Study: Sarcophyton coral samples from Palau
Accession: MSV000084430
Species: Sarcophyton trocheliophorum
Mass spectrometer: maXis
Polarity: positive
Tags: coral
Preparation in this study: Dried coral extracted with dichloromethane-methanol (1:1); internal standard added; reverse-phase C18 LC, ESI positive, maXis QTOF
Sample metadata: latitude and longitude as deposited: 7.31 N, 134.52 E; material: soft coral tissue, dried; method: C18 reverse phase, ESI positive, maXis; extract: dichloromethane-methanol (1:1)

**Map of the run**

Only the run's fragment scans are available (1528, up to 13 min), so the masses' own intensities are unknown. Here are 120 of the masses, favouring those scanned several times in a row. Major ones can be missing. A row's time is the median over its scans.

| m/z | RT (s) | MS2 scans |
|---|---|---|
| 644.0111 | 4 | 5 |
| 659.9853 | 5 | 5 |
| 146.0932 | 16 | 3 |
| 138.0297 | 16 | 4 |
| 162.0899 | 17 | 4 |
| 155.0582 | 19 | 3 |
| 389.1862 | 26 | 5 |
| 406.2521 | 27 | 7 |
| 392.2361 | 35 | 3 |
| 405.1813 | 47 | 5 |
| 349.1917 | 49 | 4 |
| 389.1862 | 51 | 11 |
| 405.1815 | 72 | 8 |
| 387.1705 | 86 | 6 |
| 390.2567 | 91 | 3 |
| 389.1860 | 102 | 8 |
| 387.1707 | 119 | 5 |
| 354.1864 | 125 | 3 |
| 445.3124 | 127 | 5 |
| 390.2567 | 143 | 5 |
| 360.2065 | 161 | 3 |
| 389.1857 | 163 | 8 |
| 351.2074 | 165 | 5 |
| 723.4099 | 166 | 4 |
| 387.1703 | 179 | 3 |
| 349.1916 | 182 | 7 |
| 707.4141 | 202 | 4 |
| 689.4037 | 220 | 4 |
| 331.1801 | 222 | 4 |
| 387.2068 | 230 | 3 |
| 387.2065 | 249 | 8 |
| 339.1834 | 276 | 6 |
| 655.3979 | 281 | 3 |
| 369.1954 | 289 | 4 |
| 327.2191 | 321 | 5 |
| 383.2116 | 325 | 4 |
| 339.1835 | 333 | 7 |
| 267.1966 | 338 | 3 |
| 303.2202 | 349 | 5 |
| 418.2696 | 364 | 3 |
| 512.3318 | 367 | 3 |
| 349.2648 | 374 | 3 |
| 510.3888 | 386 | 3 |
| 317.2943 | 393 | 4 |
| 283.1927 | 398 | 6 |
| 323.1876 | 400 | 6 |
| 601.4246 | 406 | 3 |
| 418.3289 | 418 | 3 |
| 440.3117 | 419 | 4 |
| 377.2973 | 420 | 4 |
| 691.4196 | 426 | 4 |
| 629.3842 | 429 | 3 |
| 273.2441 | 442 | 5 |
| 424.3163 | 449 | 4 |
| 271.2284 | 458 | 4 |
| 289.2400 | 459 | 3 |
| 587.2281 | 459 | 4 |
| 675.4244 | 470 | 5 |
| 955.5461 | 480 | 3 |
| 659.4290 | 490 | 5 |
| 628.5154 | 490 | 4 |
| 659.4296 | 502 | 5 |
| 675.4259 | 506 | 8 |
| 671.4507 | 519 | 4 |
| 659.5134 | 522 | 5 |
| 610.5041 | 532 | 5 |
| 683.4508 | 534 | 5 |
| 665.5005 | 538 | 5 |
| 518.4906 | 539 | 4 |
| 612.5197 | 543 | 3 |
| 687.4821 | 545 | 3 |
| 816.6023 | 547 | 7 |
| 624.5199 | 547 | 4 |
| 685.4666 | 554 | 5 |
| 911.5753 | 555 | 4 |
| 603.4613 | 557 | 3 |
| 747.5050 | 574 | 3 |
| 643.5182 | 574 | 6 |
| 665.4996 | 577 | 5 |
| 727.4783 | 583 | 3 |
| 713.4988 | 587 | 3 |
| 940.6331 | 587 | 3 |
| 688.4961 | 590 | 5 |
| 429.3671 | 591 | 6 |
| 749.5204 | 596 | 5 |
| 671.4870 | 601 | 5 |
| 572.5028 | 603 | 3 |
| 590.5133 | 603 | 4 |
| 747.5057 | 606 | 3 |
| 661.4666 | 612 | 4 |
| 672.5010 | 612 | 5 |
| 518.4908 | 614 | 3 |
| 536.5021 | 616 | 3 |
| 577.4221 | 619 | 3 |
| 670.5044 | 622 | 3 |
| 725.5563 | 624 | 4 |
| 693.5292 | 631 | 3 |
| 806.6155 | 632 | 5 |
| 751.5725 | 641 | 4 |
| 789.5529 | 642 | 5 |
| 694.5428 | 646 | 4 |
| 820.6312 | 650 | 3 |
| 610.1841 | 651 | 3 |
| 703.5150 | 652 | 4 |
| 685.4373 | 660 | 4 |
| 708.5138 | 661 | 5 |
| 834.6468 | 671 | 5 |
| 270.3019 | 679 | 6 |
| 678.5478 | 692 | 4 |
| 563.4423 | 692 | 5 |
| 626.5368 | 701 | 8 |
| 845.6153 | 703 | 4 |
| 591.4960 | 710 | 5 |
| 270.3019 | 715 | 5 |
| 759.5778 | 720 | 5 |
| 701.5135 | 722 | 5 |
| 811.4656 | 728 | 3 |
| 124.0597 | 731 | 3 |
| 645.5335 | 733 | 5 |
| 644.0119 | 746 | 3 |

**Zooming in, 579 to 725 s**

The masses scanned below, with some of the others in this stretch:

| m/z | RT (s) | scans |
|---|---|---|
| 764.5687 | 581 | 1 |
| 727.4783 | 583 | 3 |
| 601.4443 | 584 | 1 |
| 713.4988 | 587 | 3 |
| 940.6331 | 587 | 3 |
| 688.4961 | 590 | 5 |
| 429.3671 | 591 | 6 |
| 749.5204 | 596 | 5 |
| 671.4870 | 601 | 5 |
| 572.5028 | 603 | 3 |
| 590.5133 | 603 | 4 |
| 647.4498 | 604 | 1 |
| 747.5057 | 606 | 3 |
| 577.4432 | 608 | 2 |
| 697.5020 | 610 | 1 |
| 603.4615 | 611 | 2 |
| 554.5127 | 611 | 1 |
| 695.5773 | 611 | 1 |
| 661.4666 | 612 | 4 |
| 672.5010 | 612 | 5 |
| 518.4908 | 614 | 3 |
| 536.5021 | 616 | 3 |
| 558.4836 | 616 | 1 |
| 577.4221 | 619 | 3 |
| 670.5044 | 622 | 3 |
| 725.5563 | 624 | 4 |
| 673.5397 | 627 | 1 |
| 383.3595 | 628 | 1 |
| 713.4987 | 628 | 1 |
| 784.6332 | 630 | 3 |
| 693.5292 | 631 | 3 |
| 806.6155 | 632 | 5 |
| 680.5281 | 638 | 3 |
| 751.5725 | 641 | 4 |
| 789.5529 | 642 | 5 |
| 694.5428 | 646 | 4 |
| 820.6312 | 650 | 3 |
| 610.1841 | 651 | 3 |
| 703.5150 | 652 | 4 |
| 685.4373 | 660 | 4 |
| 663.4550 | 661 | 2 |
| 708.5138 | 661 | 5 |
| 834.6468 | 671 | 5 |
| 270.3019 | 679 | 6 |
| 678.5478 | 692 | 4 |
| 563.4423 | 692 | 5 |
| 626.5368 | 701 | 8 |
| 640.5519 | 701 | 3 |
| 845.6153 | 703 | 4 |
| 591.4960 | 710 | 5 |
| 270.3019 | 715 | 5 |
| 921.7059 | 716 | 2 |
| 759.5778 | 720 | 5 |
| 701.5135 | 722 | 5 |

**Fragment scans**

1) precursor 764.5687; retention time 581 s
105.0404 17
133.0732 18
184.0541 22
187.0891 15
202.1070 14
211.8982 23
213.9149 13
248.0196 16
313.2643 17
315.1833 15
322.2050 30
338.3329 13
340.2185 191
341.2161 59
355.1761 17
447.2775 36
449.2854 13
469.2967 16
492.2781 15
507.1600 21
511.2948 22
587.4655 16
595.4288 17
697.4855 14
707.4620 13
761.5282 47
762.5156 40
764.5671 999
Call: Likely the lipid HexCer 36:2;O3 (C42H79NO9, [M+Na]+). Another ion of the same compound would help confirm this.
Peak formulas, by exact mass:
  202.1070 C9H16NO4+
  340.2185 C26H28+•
  341.2161 C15H33O8+
  355.1761 C18H27O7+
  587.4655 C35H64NaO5+ loss of C7H15NO4
  764.5671 C42H79NNaO9+ precursor

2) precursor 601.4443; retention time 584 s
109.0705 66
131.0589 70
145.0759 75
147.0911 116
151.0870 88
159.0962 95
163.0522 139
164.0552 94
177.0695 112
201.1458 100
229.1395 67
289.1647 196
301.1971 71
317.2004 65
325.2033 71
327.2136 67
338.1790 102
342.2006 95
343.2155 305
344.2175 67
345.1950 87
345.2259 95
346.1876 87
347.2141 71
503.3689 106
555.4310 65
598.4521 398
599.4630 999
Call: By mass alone: 151.0870 C8H11N2O+.

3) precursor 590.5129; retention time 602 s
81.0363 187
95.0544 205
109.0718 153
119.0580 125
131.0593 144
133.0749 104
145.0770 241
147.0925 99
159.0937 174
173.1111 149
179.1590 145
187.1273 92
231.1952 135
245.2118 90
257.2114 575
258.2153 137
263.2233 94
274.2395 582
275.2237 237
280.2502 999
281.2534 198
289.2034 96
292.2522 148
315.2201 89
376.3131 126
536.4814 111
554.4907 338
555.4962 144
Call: Mass differences fit 2 H2O to 554.4907, 3 H2O to 536.4814.

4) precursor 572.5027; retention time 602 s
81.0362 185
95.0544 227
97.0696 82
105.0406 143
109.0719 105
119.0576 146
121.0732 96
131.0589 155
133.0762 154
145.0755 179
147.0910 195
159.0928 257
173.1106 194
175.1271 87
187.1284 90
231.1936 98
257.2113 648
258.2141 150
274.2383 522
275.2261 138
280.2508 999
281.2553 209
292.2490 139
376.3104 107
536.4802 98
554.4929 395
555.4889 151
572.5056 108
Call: By mass alone: 133.0762 C8H9N2+.

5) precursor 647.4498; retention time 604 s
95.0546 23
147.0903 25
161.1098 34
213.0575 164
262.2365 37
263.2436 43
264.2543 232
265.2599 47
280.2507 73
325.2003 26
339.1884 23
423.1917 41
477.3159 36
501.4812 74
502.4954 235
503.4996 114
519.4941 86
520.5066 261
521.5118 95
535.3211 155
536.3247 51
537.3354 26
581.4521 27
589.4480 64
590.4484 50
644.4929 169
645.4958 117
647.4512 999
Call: Ion formula probably C36H64NaO8+. This scan alone may not settle the call. Much of the strong signal is not assigned to this ion.

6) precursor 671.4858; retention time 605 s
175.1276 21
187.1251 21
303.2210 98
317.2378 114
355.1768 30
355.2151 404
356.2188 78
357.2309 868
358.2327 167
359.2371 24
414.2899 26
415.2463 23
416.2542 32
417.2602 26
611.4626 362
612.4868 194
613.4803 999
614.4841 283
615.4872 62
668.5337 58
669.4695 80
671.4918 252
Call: Ion formula probably C39H68NaO7+. This scan alone may not settle the call.

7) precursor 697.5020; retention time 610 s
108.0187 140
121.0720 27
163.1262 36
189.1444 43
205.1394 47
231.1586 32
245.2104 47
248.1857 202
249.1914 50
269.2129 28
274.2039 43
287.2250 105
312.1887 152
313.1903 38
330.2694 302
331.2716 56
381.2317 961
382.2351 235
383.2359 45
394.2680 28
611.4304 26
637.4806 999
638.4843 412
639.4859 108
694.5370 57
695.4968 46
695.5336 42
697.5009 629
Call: Mass differences fit C2H4O2 to 637.4806. By mass alone: 108.0187 C4H2N3O+.

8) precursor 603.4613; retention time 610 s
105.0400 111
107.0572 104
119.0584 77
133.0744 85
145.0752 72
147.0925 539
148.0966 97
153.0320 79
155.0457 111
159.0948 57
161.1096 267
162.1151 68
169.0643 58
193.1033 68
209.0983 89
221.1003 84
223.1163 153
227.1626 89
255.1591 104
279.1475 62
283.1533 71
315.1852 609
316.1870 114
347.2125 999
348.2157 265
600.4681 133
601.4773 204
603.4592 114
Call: By mass alone: 155.0457 C6H7N2O3+.

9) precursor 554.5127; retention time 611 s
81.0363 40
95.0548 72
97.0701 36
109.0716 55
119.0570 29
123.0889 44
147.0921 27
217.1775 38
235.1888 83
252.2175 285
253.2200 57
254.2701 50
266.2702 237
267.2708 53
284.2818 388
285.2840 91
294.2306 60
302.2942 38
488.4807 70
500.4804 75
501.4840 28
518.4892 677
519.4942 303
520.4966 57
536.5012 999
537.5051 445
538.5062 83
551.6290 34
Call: Mass differences fit H2O to 536.5012, 2 H2O to 518.4892.

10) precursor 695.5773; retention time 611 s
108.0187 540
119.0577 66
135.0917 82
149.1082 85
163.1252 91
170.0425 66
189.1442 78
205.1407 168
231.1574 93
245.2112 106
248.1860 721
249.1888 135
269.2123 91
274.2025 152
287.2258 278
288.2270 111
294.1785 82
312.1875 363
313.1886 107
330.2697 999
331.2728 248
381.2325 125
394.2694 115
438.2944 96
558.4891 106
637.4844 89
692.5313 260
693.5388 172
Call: By mass alone: 135.0917 C8H11N2+, 108.0187 C4H2N3O+.

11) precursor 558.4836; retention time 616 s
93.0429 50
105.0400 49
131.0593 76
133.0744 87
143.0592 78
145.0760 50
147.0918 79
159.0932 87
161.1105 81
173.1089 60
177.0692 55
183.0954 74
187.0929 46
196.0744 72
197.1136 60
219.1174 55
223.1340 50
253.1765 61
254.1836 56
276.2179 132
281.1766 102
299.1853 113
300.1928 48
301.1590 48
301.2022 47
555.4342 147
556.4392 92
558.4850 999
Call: No confident match or formula.

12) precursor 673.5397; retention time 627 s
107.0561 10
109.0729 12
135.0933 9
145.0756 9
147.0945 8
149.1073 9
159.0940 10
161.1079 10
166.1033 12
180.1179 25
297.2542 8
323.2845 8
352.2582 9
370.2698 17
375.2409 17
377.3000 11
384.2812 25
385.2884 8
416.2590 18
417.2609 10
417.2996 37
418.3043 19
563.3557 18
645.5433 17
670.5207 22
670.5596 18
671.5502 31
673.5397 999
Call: Ion formula probably C42H73O6+. This scan alone may not settle the call.

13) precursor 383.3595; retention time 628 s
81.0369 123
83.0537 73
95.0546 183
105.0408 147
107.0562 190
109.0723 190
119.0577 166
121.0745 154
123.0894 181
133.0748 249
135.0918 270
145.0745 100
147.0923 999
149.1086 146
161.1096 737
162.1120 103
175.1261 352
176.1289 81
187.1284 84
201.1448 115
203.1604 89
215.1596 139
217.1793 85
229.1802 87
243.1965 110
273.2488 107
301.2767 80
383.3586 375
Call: By mass alone: 135.0918 C8H11N2+.

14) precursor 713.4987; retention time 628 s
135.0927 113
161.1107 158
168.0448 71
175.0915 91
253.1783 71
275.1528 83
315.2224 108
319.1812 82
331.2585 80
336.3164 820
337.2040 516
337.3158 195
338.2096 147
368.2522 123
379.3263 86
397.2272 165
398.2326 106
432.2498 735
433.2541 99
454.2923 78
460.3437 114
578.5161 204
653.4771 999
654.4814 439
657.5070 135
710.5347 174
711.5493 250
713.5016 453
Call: Mass differences fit C2H4O2 to 653.4771.

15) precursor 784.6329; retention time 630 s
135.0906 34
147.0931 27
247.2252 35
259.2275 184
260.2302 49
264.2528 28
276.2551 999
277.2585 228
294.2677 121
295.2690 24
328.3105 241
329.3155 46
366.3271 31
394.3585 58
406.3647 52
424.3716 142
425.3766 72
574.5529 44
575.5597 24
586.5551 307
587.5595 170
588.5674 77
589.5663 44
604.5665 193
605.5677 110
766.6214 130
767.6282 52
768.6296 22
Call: Mass differences fit H2O to 766.6214, C6H12O6 to 604.5665.

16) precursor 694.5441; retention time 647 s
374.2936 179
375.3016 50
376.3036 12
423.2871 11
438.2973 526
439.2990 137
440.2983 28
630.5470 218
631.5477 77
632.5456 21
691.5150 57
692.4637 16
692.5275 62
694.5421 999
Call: Reads as inorganic or metal-containing ion. This scan alone may not settle the call.

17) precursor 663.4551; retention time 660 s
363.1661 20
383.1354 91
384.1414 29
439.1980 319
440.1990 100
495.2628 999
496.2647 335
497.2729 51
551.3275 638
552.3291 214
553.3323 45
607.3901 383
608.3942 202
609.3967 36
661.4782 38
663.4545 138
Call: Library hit: Tris(2,4-di-tert-butylphenyl)phosphate; C42H63O4P; [M+H]+; CC(C)(C)c1ccc(OP(=O)(Oc2ccc(C(C)(C)C)cc2C(C)(C)C)Oc2ccc(C(C)(C)C)cc2C(C)(C)C)c(C(C)(C)C)c1.
Peak formulas, by exact mass:
  551.3275 C34H48O4P+ loss of C8H16
  607.3901 C38H56O4P+ loss of C4H8
  663.4545 C42H64O4P+ precursor

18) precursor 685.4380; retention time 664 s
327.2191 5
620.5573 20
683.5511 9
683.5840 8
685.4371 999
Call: Elutes with scan 17, and together they fit one molecule, C42H63O4P, as [M+H]+ there and [M+Na]+ here. So this ion is probably C42H63NaO4P+.

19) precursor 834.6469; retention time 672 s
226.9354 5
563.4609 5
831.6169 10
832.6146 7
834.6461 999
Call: Ion formula probably C47H89NNaO9+. Another ion of the same compound would help confirm this.

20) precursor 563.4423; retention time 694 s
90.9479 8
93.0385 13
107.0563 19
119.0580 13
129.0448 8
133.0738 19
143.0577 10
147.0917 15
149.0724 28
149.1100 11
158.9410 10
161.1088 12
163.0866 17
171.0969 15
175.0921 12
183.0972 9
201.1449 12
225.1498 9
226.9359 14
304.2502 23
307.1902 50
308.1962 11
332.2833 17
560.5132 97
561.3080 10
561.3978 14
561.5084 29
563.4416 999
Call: By mass alone: 129.0448 C8H5N2+.

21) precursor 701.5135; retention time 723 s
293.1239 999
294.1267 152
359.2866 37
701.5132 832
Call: Formula candidates: C38H73N2O7S+, score 0.12.

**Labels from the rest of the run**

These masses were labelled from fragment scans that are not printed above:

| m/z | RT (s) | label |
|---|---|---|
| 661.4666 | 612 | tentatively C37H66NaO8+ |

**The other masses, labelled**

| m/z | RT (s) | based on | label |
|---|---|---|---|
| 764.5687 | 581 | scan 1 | likely HexCer 36:2;O3, C42H79NO9 [M+Na]+ |
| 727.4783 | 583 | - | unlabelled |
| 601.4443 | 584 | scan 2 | unlabelled |
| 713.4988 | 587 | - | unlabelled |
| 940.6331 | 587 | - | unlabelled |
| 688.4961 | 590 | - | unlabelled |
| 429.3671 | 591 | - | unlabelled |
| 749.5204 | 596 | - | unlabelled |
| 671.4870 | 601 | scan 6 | tentatively C39H68NaO7+ |
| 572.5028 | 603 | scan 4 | unlabelled |
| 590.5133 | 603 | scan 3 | unlabelled |
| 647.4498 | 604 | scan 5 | tentatively C36H64NaO8+ (the spectrum may be mixed) |
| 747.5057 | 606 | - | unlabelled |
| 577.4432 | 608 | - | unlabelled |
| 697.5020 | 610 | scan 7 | unlabelled |
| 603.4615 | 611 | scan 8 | unlabelled |
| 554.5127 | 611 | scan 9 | unlabelled |
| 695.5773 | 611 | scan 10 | unlabelled |
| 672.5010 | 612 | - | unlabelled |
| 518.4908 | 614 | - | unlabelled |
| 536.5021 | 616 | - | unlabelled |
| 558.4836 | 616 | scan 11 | unlabelled |
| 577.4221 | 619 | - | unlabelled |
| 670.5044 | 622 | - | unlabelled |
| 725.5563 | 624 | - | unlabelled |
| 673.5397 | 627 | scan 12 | tentatively C42H73O6+ |
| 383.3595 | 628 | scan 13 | unlabelled |
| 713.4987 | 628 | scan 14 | unlabelled |
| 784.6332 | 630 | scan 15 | unlabelled |
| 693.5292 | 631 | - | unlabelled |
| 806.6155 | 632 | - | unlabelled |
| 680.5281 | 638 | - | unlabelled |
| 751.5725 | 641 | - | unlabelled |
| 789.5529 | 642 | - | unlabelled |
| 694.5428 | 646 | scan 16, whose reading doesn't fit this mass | unlabelled |
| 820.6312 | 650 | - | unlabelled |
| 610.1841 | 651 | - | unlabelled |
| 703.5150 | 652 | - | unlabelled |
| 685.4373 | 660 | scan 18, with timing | probably [M+Na]+ of the molecule that gives 663.4550 (putatively Tris(2,4-di-tert-butylphenyl)phosphate), usually a lab contaminant |
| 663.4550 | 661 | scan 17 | putatively Tris(2,4-di-tert-butylphenyl)phosphate, C42H63O4P [M+H]+, usually a lab contaminant |
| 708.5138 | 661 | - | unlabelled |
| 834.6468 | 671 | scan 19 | tentatively C47H89NNaO9+ |
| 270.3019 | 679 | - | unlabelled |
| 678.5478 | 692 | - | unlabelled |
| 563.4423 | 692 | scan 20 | unlabelled |
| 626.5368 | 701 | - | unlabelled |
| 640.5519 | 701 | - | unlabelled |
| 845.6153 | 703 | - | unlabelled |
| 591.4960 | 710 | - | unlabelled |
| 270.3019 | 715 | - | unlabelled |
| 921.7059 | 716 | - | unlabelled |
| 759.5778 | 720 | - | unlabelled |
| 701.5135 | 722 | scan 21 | unlabelled |

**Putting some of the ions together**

- At 661 s, 2 masses probably come from one molecule, putatively Tris(2,4-di-tert-butylphenyl)phosphate (C42H63O4P), usually a lab contaminant: 663.4550 [M+H]+ and 685.4373 [M+Na]+.